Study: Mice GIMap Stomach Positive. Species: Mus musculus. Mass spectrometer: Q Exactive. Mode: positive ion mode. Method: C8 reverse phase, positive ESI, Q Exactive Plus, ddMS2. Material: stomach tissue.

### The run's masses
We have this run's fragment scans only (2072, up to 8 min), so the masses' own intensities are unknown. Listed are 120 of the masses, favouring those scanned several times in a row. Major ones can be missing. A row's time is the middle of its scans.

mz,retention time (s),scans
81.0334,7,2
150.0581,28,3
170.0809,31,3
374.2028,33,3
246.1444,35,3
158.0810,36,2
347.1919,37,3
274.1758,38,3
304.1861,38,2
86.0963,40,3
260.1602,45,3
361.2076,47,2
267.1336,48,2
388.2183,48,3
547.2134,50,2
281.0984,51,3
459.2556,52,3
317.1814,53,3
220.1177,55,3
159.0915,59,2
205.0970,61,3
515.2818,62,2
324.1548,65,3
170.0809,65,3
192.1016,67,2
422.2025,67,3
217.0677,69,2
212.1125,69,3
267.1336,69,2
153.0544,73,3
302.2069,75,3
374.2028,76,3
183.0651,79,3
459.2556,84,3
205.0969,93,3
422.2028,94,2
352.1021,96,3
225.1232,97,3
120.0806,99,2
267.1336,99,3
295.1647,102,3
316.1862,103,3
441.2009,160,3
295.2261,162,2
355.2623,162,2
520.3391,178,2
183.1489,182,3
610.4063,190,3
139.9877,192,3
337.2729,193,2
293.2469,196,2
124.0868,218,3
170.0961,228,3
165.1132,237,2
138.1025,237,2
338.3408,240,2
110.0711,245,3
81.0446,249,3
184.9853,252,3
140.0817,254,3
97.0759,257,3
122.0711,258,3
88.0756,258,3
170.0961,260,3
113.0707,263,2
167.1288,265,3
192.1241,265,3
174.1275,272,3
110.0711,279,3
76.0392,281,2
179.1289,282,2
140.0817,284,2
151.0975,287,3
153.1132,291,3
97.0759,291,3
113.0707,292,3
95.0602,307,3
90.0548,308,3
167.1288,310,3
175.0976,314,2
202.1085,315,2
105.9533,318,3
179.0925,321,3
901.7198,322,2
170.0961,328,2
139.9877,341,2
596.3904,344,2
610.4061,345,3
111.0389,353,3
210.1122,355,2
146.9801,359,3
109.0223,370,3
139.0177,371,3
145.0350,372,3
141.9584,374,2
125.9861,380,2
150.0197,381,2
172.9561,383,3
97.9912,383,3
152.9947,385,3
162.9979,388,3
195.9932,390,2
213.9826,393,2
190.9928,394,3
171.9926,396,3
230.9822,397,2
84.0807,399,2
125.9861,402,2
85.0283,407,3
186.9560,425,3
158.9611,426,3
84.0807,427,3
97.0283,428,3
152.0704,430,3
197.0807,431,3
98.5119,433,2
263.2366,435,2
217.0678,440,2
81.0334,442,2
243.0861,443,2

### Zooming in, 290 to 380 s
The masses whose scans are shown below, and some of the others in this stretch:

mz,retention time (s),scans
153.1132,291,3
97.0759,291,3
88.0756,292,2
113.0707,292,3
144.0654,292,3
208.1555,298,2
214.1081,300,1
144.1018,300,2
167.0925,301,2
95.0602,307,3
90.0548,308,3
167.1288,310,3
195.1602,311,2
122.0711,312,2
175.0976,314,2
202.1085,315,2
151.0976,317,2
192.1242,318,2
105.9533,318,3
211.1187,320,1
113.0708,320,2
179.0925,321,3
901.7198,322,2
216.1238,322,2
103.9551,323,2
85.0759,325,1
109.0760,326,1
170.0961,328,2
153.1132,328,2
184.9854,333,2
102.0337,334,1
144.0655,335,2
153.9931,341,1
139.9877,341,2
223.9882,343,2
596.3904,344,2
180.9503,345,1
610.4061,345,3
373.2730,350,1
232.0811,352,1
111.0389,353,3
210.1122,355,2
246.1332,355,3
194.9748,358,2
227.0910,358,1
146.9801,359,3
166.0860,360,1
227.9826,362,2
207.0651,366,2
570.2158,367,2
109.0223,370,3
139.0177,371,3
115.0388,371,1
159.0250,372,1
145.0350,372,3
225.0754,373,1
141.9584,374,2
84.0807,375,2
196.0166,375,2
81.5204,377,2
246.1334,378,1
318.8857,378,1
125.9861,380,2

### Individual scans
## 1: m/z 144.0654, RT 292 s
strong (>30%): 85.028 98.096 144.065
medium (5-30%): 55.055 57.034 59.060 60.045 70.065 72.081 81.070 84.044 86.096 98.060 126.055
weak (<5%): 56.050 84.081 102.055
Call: The ion is C6H10NO3+. A better scan would help confirm this.
Peak assignments:
- 144.065 C6H10NO3+ (precursor)
- 126.055 C6H8NO2+
- 102.055 C4H8NO2+
- 98.060 C5H8NO+
- 85.028 C4H5O2+
- 84.044 C4H6NO+
- 72.081 C4H10N+
- 70.065 C4H8N+
- 60.045 C2H6NO+
- 57.034 C3H5O+
- 56.050 C3H6N+
- 55.055 C4H7+

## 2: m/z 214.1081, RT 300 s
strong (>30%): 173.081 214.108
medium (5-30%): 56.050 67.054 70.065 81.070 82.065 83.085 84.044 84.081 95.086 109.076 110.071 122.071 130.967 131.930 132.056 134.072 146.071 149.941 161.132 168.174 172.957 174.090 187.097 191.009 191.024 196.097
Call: Ion formula probably C11H12N5+. A better scan would help confirm this.
Peak assignments:
- 214.108 C11H12N5+ (precursor)
- 187.097 C10H11N4+
- 174.090 C9H10N4+•
- 173.081 C9H9N4+
- 146.071 C8H8N3+
- 134.072 C7H8N3+
- 132.056 C7H6N3+
- 122.071 C6H8N3+
- 110.071 C5H8N3+
- 109.076 C6H9N2+
- 82.065 C5H8N+
- 81.070 C6H9+
- 70.065 C4H8N+
- 67.054 C5H7+
- 56.050 C3H6N+

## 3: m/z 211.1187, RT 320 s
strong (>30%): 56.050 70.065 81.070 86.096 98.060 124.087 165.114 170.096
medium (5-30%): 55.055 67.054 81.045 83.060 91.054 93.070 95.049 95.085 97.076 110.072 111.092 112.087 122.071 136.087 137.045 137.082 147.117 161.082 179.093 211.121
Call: Ion formula probably C9H15N4O2+.
Peak assignments:
- 179.093 C8H11N4O+
- 165.114 C8H13N4+
- 161.082 C8H9N4+
- 137.082 C6H9N4+
- 137.045 C5H5N4O+
- 136.087 C7H10N3+
- 124.087 C6H10N3+
- 122.071 C6H8N3+
- 112.087 C5H10N3+
- 111.092 C6H11N2+
- 110.072 C5H8N3+
- 98.060 C5H8NO+
- 97.076 C5H9N2+
- 95.085 C7H11+
- 95.049 C6H7O+
- 93.070 C7H9+
- 91.054 C7H7+
- 86.096 C5H12N+
- 83.060 C4H7N2+
- 81.070 C6H9+
- 81.045 C4H5N2+
- 70.065 C4H8N+
- 67.054 C5H7+
- 56.050 C3H6N+
- 55.055 C4H7+

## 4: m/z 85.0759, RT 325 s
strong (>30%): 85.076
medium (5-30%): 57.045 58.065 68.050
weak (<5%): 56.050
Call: The ion is C4H9N2+.
Possible structures for C4H8N2 [M+H]+ (probability):
- 4-aminobutanenitrile, N#CCCCN, p=0.11
- 3,4-dihydro-2H-pyrrol-5-amine, NC1=NCCC1, p=0.04
- something else, p=0.85
Peak assignments:
- 85.076 C4H9N2+ (precursor)
- 68.050 C4H6N+
- 58.065 C3H8N+
- 57.045 C2H5N2+
- 56.050 C3H6N+

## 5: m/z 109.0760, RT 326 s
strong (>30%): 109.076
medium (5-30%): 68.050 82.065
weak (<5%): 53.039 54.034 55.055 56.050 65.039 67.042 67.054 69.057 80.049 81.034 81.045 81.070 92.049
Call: The ion is C6H9N2+. Likely class: Organonitrogen compounds.
Peak assignments:
- 109.076 C6H9N2+ (precursor)
- 92.049 C6H6N+
- 82.065 C5H8N+
- 81.045 C4H5N2+
- 80.049 C5H6N+
- 68.050 C4H6N+
- 67.054 C5H7+
- 65.039 C5H5+
- 56.050 C3H6N+
- 55.055 C4H7+
- 54.034 C3H4N+
- 53.039 C4H5+

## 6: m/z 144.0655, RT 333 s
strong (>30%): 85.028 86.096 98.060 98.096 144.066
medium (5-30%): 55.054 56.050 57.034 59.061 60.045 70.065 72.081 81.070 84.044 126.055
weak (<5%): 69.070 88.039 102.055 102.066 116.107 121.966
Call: The ion is C6H10NO3+.
Peak assignments:
- 144.066 C6H10NO3+ (precursor)
- 126.055 C6H8NO2+
- 102.055 C4H8NO2+
- 98.060 C5H8NO+
- 88.039 C3H6NO2+
- 85.028 C4H5O2+
- 84.044 C4H6NO+
- 72.081 C4H10N+
- 70.065 C4H8N+
- 60.045 C2H6NO+
- 57.034 C3H5O+
- 56.050 C3H6N+
- 55.054 C4H7+

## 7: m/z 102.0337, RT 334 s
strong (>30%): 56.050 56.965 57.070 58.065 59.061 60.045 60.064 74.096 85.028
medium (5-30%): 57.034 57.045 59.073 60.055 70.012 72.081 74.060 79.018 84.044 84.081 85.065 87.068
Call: No formula scored well. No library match.

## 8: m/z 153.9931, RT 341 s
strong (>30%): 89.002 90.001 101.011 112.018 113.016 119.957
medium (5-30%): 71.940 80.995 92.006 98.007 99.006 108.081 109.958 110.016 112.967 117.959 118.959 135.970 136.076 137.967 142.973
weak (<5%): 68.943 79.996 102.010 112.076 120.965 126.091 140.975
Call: Probably not a sample metabolite as such: iron adduct ion, FeC3H6N4+. A better scan would help confirm this.

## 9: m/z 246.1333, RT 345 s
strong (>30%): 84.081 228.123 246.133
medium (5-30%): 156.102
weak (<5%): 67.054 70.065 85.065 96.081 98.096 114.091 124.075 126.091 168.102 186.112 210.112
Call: The ion is C11H20NO5+.
Peak assignments:
- 246.133 C11H20NO5+ (precursor)
- 228.123 C11H18NO4+
- 168.102 C9H14NO2+
- 156.102 C8H14NO2+
- 126.091 C7H12NO+
- 114.091 C6H12NO+
- 98.096 C6H12N+
- 96.081 C6H10N+
- 85.065 C5H9O+
- 84.081 C5H10N+
- 70.065 C4H8N+
- 67.054 C5H7+

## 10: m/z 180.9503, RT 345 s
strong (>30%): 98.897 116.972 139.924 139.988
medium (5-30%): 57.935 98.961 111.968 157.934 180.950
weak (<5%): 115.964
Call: Likely inorganic or metal-containing ion.

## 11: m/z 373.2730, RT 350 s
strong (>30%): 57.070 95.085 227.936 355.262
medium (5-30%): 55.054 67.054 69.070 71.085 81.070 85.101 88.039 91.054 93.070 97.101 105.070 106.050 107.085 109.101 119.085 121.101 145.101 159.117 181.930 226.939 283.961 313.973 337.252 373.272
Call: The ion is C24H37O3+. Likely class: Steroids and steroid derivatives.
Peak assignments:
- 373.272 C24H37O3+ (precursor)
- 355.262 C24H35O2+
- 337.252 C24H33O+
- 159.117 C12H15+
- 145.101 C11H13+
- 121.101 C9H13+
- 119.085 C9H11+
- 109.101 C8H13+
- 107.085 C8H11+
- 105.070 C8H9+
- 97.101 C7H13+
- 95.085 C7H11+
- 93.070 C7H9+
- 91.054 C7H7+
- 85.101 C6H13+
- 81.070 C6H9+
- 71.085 C5H11+
- 69.070 C5H9+
- 67.054 C5H7+
- 57.070 C4H9+
- 55.054 C4H7+

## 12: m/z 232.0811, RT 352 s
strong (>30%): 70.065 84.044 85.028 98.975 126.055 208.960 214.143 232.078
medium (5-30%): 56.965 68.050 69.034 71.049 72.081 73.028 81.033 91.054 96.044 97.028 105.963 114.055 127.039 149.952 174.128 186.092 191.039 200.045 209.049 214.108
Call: Ion formula probably C9H14NO6+.

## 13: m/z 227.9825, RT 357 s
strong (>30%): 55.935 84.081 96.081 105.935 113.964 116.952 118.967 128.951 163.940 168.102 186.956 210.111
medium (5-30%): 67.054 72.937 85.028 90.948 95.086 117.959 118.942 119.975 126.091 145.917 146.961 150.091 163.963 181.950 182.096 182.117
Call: Likely inorganic or metal-containing ion. A better scan would help confirm this.

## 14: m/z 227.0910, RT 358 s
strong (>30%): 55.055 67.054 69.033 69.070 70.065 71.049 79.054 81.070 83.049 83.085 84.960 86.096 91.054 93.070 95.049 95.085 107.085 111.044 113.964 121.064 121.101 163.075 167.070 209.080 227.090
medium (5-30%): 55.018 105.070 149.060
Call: Precursor loses H2O to 209.080, C2H4O2 to 167.070, CH2O2 + H2O to 163.075, C5H8O4 to 95.049. Small ions: 167.070 C9H11O3+, 121.101 C9H13+, 121.064 C8H9O+, 111.044 C6H7O2+, 107.085 C8H11+, 105.070 C8H9+, 95.085 C7H11+, 95.049 C6H7O+, 93.070 C7H9+, 91.054 C7H7+, 83.085 C6H11+, 83.049 C5H7O+, 81.070 C6H9+, 79.054 C6H7+, 71.049 C4H7O+, 70.065 C4H8N+, 69.070 C5H9+, 69.033 C4H5O+, 67.054 C5H7+, 55.055 C4H7+, 55.018 C3H3O+. No formula scored well. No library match.

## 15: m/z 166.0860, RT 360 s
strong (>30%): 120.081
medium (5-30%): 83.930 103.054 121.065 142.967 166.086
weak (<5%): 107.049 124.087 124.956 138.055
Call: The ion is C9H12NO2+. Likely class: Carboxylic acids and derivatives.
Peak assignments:
- 166.086 C9H12NO2+ (precursor)
- 121.065 C8H9O+
- 120.081 C8H10N+
- 103.054 C8H7+

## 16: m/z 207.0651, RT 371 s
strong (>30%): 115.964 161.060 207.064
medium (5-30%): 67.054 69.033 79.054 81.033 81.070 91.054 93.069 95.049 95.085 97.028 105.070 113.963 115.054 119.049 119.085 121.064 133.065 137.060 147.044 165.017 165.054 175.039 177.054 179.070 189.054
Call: The ion is C11H11O4+.
Peak assignments:
- 207.064 C11H11O4+ (precursor)
- 189.054 C11H9O3+
- 179.070 C10H11O3+
- 177.054 C10H9O3+
- 175.039 C10H7O3+
- 165.054 C9H9O3+
- 165.017 C8H5O4+
- 161.060 C10H9O2+
- 147.044 C9H7O2+
- 137.060 C8H9O2+
- 133.065 C9H9O+
- 121.064 C8H9O+
- 119.085 C9H11+
- 119.049 C8H7O+
- 115.054 C9H7+
- 105.070 C8H9+
- 97.028 C5H5O2+
- 95.049 C6H7O+
- 93.069 C7H9+
- 91.054 C7H7+
- 81.033 C5H5O+
- 79.054 C6H7+
- 69.033 C4H5O+
- 67.054 C5H7+

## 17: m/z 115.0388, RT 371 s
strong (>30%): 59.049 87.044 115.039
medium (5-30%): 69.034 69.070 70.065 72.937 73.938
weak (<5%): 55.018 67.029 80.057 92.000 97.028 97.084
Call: Ion C5H7O3+, likely [M+H]+ of C5H6O3; structure open.
Possible structures for C5H6O3 [M+H]+ (probability):
- glutaric anhydride, O=C1CCCC(=O)O1, p=0.08
- 3,3-dimethyloxetane-2,4-dione, CC1(C)C(=O)OC1=O, p=0.06
- Methylsuccinic anhydride, CC1CC(=O)OC1=O, p=0.05
- CC1=C(O)C(=O)CO1, p=0.04
- something else, p=0.77
Peak assignments:
- 115.039 C5H7O3+ (precursor)
- 97.028 C5H5O2+
- 87.044 C4H7O2+
- 69.034 C4H5O+
- 59.049 C3H7O+

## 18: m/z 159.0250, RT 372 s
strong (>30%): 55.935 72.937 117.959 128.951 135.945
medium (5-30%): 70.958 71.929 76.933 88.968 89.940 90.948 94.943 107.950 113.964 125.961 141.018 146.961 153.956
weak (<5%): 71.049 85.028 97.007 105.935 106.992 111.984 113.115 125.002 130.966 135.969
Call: Likely inorganic or metal-containing ion.

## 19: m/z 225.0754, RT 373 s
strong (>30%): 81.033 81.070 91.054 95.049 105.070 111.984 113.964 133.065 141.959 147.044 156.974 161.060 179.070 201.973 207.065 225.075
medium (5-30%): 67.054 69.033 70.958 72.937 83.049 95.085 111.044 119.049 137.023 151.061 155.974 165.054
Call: The ion is C11H13O5+.
Possible structures for C11H12O5 [M+H]+ (probability):
- Trinexapac, O=C1CC(C(=O)O)CC(=O)C1=C(O)C1CC1, p=0.24
- Massarilactone H, C=C1OC(=O)C2=C1OC(C=CC)C(O)C2O, p=0.04
- Eutypellin A, O=CC=CC=C1C(=O)OC(C=CCO)C1O, p=0.04
- something else, p=0.68
Peak assignments:
- 225.075 C11H13O5+ (precursor)
- 207.065 C11H11O4+
- 179.070 C10H11O3+
- 165.054 C9H9O3+
- 161.060 C10H9O2+
- 147.044 C9H7O2+
- 137.023 C7H5O3+
- 133.065 C9H9O+
- 119.049 C8H7O+
- 111.044 C6H7O2+
- 105.070 C8H9+
- 95.085 C7H11+
- 95.049 C6H7O+
- 91.054 C7H7+
- 83.049 C5H7O+
- 81.070 C6H9+
- 81.033 C5H5O+
- 69.033 C4H5O+
- 67.054 C5H7+

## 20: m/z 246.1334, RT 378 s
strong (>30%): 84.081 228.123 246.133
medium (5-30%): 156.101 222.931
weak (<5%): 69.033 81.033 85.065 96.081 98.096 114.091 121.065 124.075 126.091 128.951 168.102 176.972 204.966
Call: The ion is C11H20NO5+.
Peak assignments:
- 246.133 C11H20NO5+ (precursor)
- 228.123 C11H18NO4+
- 168.102 C9H14NO2+
- 156.101 C8H14NO2+
- 126.091 C7H12NO+
- 124.075 C7H10NO+
- 121.065 C8H9O+
- 114.091 C6H12NO+
- 98.096 C6H12N+
- 96.081 C6H10N+
- 85.065 C5H9O+
- 84.081 C5H10N+
- 81.033 C5H5O+
- 69.033 C4H5O+

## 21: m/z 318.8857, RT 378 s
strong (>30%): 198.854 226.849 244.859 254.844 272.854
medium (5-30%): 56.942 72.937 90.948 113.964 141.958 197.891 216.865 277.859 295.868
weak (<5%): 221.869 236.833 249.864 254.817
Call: Likely inorganic or metal-containing ion.

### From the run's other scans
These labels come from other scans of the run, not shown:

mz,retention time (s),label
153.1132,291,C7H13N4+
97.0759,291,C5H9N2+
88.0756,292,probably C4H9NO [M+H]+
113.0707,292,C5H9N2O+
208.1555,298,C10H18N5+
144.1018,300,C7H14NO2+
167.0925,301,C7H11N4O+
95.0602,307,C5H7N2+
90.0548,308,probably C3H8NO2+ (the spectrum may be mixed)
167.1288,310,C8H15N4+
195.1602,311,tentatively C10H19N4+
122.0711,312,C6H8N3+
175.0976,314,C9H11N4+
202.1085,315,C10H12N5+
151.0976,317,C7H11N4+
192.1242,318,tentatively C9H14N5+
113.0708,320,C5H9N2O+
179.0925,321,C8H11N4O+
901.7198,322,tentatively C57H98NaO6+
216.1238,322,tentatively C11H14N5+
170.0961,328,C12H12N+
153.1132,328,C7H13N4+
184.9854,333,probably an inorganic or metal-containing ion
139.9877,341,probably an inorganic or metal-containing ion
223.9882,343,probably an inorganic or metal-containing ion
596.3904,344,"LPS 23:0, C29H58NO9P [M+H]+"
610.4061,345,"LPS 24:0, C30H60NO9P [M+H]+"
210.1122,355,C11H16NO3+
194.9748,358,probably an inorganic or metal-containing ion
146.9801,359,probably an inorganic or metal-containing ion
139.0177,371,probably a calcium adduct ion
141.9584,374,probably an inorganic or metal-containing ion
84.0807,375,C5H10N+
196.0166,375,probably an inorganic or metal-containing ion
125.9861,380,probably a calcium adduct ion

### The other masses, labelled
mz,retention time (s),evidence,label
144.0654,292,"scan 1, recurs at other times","probably C6H10NO3+ (perhaps background, or a peak's tail)"
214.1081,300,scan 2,tentatively C11H12N5+
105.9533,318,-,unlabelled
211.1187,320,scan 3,tentatively C9H15N4O2+
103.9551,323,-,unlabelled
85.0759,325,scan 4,C4H9N2+
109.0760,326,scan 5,C6H9N2+
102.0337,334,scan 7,unlabelled
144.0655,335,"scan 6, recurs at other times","C6H10NO3+ (perhaps background, or a peak's tail)"
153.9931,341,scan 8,probably an iron adduct ion
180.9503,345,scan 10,probably an inorganic or metal-containing ion
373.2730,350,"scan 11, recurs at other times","C24H37O3+ (perhaps background, or a peak's tail)"
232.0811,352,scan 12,tentatively C9H14NO6+
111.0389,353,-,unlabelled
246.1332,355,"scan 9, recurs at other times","C11H20NO5+ (perhaps background, or a peak's tail)"
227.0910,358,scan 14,unlabelled
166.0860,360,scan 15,C9H12NO2+
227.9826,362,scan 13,probably an inorganic or metal-containing ion
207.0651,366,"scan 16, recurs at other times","C11H11O4+ (perhaps background, or a peak's tail)"
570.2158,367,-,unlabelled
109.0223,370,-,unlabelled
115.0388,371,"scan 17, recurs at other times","probably C5H6O3 [M+H]+ (perhaps background, or a peak's tail)"
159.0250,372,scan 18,probably an inorganic or metal-containing ion
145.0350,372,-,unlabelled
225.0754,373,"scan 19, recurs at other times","C11H13O5+ (perhaps background, or a peak's tail)"
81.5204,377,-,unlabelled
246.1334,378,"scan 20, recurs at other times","C11H20NO5+ (perhaps background, or a peak's tail)"
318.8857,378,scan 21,probably an inorganic or metal-containing ion